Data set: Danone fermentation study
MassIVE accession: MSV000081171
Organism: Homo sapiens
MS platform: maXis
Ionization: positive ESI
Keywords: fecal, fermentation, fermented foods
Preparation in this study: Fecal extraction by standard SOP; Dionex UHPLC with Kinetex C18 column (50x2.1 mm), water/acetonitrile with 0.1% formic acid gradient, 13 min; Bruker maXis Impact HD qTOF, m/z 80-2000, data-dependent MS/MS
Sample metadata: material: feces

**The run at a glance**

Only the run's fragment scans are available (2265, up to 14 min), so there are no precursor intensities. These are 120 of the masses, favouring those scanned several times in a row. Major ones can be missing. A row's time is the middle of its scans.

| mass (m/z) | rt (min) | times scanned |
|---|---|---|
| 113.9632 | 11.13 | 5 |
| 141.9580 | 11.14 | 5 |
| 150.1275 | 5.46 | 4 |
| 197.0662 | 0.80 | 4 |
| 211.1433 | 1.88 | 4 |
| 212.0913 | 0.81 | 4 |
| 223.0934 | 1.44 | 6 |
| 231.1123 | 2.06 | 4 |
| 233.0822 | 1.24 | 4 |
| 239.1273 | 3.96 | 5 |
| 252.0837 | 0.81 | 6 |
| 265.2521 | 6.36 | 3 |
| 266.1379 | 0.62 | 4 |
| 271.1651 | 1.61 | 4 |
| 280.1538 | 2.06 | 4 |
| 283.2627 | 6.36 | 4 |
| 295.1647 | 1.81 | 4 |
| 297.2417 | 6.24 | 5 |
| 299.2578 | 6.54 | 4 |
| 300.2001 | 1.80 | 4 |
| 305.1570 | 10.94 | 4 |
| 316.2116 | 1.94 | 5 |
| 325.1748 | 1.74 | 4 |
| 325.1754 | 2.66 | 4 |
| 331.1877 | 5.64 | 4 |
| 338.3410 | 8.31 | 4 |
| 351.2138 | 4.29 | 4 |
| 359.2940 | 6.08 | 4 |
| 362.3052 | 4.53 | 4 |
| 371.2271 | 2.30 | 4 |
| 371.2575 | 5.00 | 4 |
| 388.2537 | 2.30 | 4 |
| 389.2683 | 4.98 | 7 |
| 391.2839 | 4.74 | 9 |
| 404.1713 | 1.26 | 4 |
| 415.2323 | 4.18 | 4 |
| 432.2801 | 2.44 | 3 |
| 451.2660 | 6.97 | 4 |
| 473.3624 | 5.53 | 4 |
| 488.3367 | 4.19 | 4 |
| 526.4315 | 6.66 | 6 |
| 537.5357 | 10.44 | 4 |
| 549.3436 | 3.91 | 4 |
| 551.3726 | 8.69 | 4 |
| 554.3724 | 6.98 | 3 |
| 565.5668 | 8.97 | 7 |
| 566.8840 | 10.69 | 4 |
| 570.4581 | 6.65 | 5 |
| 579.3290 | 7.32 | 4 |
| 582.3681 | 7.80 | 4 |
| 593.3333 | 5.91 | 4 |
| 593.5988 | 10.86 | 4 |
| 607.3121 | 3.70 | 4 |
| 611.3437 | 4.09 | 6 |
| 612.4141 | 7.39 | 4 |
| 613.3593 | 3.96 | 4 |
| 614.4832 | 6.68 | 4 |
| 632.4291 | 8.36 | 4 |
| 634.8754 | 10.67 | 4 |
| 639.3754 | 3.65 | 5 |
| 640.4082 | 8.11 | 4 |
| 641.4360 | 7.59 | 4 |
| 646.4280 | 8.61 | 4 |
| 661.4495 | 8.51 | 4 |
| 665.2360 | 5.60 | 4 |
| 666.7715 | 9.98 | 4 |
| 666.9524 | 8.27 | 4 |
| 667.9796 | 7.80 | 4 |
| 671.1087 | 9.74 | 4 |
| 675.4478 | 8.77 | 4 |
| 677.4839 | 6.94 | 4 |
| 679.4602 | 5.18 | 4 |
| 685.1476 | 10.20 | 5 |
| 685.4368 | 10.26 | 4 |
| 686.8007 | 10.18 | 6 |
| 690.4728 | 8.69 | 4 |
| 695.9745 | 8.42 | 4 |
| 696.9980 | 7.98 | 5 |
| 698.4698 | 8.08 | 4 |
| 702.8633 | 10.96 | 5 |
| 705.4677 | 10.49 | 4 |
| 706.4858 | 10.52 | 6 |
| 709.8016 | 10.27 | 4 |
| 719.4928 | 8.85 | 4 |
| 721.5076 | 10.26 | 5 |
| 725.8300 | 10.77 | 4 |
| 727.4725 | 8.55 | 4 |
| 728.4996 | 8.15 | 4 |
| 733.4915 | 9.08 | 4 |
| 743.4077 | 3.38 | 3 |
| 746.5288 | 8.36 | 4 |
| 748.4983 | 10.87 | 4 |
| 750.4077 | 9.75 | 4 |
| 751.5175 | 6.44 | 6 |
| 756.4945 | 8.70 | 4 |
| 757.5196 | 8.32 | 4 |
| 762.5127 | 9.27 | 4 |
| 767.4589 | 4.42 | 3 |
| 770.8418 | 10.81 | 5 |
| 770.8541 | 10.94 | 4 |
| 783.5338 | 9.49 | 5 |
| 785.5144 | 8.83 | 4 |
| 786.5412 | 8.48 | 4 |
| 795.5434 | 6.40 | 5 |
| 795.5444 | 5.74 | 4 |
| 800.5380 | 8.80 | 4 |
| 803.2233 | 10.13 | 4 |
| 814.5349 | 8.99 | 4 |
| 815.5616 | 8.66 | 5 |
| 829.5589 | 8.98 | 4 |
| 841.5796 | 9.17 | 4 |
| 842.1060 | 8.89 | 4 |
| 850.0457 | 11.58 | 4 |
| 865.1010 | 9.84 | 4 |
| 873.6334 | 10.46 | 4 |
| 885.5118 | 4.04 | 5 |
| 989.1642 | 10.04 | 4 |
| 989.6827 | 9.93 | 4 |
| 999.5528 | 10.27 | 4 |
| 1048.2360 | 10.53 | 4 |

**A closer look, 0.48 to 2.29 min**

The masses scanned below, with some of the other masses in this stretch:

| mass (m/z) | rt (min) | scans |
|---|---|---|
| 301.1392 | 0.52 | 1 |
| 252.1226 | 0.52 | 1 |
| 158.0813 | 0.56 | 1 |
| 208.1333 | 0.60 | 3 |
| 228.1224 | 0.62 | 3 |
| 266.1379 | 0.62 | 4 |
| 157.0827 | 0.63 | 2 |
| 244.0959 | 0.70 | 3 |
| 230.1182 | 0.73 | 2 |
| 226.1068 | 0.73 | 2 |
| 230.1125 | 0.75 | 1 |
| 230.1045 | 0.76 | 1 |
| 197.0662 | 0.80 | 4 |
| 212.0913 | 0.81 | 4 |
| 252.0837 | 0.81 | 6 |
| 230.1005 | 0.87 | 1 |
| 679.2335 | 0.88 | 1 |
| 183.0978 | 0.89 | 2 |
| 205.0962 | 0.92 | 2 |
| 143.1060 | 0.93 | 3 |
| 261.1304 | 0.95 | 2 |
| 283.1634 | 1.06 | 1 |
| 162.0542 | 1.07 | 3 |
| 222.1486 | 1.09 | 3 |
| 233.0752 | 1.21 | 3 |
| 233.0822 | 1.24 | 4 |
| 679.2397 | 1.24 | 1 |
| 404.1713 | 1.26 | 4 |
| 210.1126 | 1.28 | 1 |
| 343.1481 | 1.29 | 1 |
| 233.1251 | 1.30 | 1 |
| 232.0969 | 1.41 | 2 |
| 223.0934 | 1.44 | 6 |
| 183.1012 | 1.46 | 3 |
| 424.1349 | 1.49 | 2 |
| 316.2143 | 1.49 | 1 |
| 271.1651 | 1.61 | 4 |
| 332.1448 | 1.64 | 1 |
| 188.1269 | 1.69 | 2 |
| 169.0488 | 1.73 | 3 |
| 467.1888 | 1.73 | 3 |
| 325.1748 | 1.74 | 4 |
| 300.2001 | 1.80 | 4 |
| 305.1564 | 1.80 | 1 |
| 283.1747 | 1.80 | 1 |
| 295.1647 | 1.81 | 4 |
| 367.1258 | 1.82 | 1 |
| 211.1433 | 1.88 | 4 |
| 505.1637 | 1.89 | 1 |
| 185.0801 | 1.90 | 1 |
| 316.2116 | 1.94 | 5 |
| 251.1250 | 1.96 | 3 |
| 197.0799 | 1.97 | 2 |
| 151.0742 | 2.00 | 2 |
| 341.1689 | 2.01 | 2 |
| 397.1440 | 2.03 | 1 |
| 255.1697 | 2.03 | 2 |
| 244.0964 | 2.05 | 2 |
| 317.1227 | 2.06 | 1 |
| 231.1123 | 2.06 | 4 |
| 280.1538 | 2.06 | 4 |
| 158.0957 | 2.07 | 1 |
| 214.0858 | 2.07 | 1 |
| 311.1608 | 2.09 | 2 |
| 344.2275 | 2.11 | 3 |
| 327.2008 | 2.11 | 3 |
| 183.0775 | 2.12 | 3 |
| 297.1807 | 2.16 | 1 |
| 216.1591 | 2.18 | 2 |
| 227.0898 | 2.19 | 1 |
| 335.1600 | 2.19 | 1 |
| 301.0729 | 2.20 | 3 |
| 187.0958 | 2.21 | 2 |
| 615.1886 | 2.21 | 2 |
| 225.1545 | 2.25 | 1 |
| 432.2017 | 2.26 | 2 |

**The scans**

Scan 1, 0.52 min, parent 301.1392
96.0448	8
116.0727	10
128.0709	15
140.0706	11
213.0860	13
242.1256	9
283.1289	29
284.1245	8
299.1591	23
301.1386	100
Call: C13H21N2O6+; most likely C13H20N2O6 as [M+H]+. No structure assigned. Class: Carboxylic acids and derivatives. This scan alone may not settle the call.
Chance of each structure for C13H20N2O6 [M+H]+: O=C(O)C1CCCN1C(=O)C1CCC(=O)N1CC(O)CO (in silico) 0.11 | not listed 0.89
Annotated peaks: 96.0448 C5H6NO+ | 128.0709 C6H10NO2+ | 140.0706 C7H10NO2+ | 213.0860 C9H13N2O4+ (C4H8O2 lost) | 242.1256 C11H18N2O4+• | 283.1289 C13H19N2O5+ (H2O lost) | 301.1386 C13H21N2O6+ precursor

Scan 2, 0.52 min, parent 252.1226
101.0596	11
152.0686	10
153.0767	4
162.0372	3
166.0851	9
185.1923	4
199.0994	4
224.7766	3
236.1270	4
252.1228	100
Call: Tentative composition C13H18NO4+.

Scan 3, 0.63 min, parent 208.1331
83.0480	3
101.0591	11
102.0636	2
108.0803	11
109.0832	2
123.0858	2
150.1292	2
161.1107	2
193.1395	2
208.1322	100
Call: The ion is C12H18NO2+.
Annotated peaks: 83.0480 C5H7O+ | 101.0591 C5H9O2+ | 108.0803 C7H10N+ | 208.1322 C12H18NO2+ precursor

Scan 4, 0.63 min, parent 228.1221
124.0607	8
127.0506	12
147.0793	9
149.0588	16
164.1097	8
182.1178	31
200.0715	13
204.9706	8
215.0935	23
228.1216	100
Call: Tentative composition C11H18NO4+.

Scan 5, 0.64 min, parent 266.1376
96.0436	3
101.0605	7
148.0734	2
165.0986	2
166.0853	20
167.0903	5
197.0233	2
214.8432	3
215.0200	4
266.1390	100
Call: Tentative composition C14H20NO4+. This scan alone may not settle the call.
Annotated peaks: 96.0436 C5H6NO+ | 166.0853 C9H12NO2+ | 266.1390 C14H20NO4+ precursor

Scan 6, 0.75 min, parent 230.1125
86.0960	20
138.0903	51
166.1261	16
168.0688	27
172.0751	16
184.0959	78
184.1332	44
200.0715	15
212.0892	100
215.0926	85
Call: Small ions: 86.0960 C5H12N+.

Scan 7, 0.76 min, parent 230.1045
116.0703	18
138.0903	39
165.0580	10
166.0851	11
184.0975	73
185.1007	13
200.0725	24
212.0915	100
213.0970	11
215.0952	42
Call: Losses from the precursor: CH2O2 to 184.0975.

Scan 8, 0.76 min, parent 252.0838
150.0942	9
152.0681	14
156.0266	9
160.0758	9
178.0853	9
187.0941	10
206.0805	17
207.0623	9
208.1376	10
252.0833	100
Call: The ion is C10H15NNaO5+. This ion alone may not settle the call.

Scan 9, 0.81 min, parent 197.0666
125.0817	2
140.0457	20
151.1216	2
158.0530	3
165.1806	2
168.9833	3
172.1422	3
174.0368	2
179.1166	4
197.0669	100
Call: C7H9N4O3+; most likely C7H8N4O3 as [M+H]+. No structure assigned.
Chance of each structure for C7H8N4O3 [M+H]+: 1,7-dimethyluric acid, Cn1c(=O)[nH]c2[nH]c(=O)n(C)c2c1=O 0.18 | 1,9-dimethyluric acid, Cn1c(=O)[nH]c2c([nH]c(=O)n2C)c1=O 0.04 | not listed 0.78
Annotated peaks: 125.0817 C5H9N4+ (C2O3 lost) | 140.0457 C5H6N3O2+ (C2H3NO lost) | 197.0669 C7H9N4O3+ precursor

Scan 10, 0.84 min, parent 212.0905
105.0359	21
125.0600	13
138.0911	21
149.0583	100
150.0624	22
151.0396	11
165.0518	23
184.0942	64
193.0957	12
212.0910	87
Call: Tentative composition C10H14NO4+. This scan alone may not settle the call.

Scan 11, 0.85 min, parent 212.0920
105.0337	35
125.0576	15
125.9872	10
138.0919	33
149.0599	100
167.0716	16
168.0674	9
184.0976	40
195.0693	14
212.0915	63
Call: Tentative composition C10H14NO4+.
Annotated peaks: 105.0337 C7H5O+ | 149.0599 C9H9O2+ (CH5NO2 lost) | 212.0915 C10H14NO4+ precursor

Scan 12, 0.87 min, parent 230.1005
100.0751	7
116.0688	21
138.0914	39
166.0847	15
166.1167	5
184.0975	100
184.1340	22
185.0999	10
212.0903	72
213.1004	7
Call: Losses from the precursor: H2O to 212.0903, CH2O2 + H2O to 166.0847. Small ions: 138.0914 C8H12NO+.

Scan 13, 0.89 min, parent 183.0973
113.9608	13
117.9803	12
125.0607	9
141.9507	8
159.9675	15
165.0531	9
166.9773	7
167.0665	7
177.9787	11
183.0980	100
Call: Reads as inorganic or metal-containing ion. This scan alone may not settle the call.

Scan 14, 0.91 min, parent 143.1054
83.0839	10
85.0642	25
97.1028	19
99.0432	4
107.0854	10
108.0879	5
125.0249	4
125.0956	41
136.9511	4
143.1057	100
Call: Losses from the precursor: H2O to 125.0956, C2H4O2 to 83.0839.

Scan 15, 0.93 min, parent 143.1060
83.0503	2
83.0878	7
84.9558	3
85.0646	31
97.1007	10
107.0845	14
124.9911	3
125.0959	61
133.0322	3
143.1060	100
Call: C8H15O2+; most likely C8H14O2 as [M+H]+. No structure assigned. This scan alone may not settle the call.
Annotated peaks: 85.0646 C5H9O+ (C3H6O lost) | 97.1007 C7H13+ (CH2O2 lost) | 107.0845 C8H11+ (2 H2O lost) | 125.0959 C8H13O+ (H2O lost) | 143.1060 C8H15O2+ precursor

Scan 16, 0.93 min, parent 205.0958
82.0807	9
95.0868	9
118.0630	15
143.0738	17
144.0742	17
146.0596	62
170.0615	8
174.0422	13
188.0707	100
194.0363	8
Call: [M+H]+ of C11H12N2O2, probably Tryptophan, NC(Cc1c[nH]c2ccccc12)C(=O)O. Class: Indoles and derivatives. This scan alone may not settle the call.
Chance of each structure for C11H12N2O2 [M+H]+: Tryptophan, NC(Cc1c[nH]c2ccccc12)C(=O)O 0.86 | not listed 0.14
Annotated peaks: 146.0596 C9H8NO+ (C2H5NO lost) | 188.0707 C11H10NO2+ (NH3 lost)

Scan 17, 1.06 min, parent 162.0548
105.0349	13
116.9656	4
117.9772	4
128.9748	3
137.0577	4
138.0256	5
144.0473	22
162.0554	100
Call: The ion is C9H8NO2+. This scan alone may not settle the call.

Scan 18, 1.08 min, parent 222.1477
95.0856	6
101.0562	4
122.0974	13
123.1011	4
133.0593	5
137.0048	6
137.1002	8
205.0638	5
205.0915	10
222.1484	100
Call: Tentative composition C13H20NO2+. This spectrum alone may not be enough to confirm it.

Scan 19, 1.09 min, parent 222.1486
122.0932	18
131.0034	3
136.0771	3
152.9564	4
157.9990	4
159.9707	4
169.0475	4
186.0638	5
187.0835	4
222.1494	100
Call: Tentative composition C13H20NO2+.

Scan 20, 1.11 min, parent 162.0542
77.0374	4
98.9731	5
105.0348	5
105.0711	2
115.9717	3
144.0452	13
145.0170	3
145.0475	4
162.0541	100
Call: Tentative composition C9H8NO2+. This scan alone may not settle the call.

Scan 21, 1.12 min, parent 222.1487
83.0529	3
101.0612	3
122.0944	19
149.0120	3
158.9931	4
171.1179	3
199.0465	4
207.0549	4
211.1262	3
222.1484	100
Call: Tentative composition C13H20NO2+.

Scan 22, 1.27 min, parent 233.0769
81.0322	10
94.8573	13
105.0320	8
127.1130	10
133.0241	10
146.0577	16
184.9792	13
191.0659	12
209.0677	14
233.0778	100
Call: Tentative composition C11H14NaO4+. This scan alone may not settle the call.

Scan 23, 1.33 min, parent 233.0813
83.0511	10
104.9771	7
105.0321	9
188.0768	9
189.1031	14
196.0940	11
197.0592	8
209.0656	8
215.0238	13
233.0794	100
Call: Tentative composition C13H13O4+. This scan alone may not settle the call.

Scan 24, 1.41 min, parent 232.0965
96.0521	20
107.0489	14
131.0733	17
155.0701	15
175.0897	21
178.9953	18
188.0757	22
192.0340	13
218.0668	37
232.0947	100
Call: Small ions: 107.0489 C7H7O+.

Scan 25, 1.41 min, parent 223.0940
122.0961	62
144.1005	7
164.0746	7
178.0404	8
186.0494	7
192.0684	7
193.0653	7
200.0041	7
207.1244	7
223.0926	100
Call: Tentative composition C10H16NaO4+. This scan alone may not settle the call.

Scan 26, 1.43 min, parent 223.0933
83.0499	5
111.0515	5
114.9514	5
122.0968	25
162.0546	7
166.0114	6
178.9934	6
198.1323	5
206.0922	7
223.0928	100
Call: Tentative composition C10H16NaO4+. This scan alone may not settle the call.

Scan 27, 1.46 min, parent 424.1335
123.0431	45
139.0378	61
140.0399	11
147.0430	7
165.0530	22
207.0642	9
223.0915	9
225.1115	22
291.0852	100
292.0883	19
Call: [M+H]+ of C20H22O10; a weak lead is Oc1ccc(C2Oc3cc(OC4OCC(O)C(O)C4O)cc(O)c3CC2O)cc1O or something close to it. What was isolated is the M+1 isotope of that ion.

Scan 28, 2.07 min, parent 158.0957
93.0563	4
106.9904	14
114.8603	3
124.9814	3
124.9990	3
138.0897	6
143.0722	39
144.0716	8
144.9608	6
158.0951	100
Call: The ion is C11H12N+. May be an in-source fragment.
Annotated peaks: 143.0722 C10H9N+• | 158.0951 C11H12N+ precursor

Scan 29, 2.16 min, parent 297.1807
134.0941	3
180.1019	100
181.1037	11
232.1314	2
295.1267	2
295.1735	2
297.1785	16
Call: The ion is C15H25N2O4+. This ion alone may not settle the call.
Annotated peaks: 180.1019 C10H14NO2+ | 297.1785 C15H25N2O4+ precursor

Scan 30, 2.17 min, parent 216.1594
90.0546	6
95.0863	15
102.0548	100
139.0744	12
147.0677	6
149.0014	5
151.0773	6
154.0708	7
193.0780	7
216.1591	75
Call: C11H22NO3+; most likely C11H21NO3 as [M+H]+. No structure assigned.
Annotated peaks: 90.0546 C3H8NO2+ | 102.0548 C4H8NO2+ | 139.0744 C8H11O2+ | 216.1591 C11H22NO3+ precursor

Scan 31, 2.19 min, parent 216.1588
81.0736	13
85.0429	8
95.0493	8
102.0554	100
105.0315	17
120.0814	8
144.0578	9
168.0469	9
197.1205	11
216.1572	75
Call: Small ions: 102.0554 C4H8NO2+.

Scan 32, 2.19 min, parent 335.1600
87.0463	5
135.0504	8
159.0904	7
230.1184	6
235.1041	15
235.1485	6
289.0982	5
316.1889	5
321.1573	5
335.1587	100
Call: Small ions: 159.0904 C10H11N2+.

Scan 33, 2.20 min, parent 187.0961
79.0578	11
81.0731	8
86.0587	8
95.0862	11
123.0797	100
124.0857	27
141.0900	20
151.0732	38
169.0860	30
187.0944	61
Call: C9H15O4+; most likely C9H14O4 as [M+H]+. No structure assigned.
Annotated peaks: 95.0862 C7H11+ (C2H4O4 lost) | 123.0797 C8H11O+ (CH2O2 + H2O lost) | 141.0900 C8H13O2+ (CH2O2 lost) | 169.0860 C9H13O3+ (H2O lost) | 187.0944 C9H15O4+ precursor

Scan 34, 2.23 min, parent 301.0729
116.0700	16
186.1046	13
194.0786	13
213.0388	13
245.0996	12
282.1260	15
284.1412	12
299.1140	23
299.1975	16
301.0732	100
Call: Tentative composition C16H14ClN2O2+. This scan alone may not settle the call.

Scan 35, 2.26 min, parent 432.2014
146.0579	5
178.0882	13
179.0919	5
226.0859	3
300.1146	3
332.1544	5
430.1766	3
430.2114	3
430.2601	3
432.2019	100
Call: Tentative composition C23H30NO7+. This ion alone may not settle the call.

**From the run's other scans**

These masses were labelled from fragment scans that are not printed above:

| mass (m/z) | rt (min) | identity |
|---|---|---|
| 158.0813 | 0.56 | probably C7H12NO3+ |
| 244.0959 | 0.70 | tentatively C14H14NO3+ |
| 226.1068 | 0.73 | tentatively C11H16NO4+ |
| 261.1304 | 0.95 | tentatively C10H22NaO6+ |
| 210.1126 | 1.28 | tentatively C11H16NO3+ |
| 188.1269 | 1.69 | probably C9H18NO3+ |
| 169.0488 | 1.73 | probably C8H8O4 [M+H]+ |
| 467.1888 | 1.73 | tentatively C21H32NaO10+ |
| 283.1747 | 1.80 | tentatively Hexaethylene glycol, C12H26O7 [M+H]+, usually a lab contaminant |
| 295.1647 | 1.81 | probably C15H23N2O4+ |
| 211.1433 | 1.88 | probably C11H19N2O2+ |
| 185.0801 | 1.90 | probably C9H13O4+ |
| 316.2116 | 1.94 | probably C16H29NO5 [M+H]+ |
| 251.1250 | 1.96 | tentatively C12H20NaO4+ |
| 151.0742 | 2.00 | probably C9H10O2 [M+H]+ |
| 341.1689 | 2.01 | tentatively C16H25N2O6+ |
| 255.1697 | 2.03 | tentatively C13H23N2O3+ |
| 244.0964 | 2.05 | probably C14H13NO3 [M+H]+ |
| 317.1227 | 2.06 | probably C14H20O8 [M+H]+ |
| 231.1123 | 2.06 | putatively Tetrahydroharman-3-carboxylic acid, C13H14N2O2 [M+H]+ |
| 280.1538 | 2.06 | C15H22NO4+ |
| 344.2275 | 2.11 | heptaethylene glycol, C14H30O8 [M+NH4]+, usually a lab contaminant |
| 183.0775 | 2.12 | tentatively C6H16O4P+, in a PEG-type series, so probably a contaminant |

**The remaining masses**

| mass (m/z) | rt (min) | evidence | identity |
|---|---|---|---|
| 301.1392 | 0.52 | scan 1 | probably C13H20N2O6 [M+H]+ |
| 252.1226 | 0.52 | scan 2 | tentatively C13H18NO4+ |
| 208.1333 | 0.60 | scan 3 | C12H18NO2+ |
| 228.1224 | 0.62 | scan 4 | tentatively C11H18NO4+ |
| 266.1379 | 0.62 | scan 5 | tentatively C14H20NO4+ |
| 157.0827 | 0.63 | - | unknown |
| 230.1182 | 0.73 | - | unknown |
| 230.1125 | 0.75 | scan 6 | unknown |
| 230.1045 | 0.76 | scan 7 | unknown |
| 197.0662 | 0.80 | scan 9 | probably C7H8N4O3 [M+H]+ |
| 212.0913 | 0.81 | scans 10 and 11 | tentatively C10H14NO4+ |
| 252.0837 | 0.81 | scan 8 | probably C10H15NNaO5+ |
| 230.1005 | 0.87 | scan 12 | unknown |
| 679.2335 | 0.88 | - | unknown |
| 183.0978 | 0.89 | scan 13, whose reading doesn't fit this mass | unknown |
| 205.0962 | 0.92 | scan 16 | likely Tryptophan, C11H12N2O2 [M+H]+ |
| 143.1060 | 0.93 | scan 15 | probably C8H14O2 [M+H]+ |
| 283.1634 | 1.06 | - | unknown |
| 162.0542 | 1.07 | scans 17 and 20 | probably C9H8NO2+ |
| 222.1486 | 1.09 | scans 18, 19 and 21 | tentatively C13H20NO2+ |
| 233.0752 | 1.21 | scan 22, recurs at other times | tentatively C11H14NaO4+ (perhaps background, or a peak's tail) |
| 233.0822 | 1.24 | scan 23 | tentatively C13H13O4+ |
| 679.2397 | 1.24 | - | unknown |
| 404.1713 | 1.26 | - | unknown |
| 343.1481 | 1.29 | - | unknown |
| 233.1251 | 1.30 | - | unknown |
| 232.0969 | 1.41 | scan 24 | unknown |
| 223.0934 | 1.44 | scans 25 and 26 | tentatively C10H16NaO4+ |
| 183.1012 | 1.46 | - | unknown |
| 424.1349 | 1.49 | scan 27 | perhaps an isotope peak of C20H23O10+ |
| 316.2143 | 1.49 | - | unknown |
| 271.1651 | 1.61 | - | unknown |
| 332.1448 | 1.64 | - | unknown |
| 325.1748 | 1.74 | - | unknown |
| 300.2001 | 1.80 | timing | probably [M+NH4]+ of the molecule that gives 283.1747 (tentatively Hexaethylene glycol), usually a lab contaminant |
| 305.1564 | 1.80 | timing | probably [M+Na]+ of the molecule that gives 283.1747 (tentatively Hexaethylene glycol), usually a lab contaminant |
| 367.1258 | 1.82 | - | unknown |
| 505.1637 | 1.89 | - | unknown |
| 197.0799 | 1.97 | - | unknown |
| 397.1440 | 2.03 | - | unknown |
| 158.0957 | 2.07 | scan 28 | probably C11H12N+ |
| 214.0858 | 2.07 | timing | probably [M+H-NH3]+ of the molecule that gives 231.1123 (putatively Tetrahydroharman-3-carboxylic acid) |
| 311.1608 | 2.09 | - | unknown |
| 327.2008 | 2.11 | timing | probably [M+H]+ of the molecule that gives 344.2275 (heptaethylene glycol), usually a lab contaminant |
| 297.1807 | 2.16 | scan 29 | probably C15H25N2O4+ |
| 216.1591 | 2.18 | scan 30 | probably C11H21NO3 [M+H]+ |
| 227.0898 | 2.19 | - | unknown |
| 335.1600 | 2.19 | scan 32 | unknown |
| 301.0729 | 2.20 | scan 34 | tentatively C16H14ClN2O2+ |
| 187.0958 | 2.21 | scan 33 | probably C9H14O4 [M+H]+ |
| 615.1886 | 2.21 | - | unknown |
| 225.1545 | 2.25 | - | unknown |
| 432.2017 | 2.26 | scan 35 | tentatively C23H30NO7+ |

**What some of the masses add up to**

- At 1.80 min, 3 masses probably come from one molecule, tentatively Hexaethylene glycol (C12H26O7), usually a lab contaminant: 283.1747 [M+H]+, 305.1564 [M+Na]+ and 300.2001 [M+NH4]+.
- At 2.06 min, 2 masses probably come from one molecule, putatively Tetrahydroharman-3-carboxylic acid (C13H14N2O2): 231.1123 [M+H]+ and 214.0858 [M+H-NH3]+.
- At 2.11 min, 2 masses probably come from one molecule, heptaethylene glycol (C14H30O8), usually a lab contaminant: 344.2275 [M+NH4]+ and 327.2008 [M+H]+.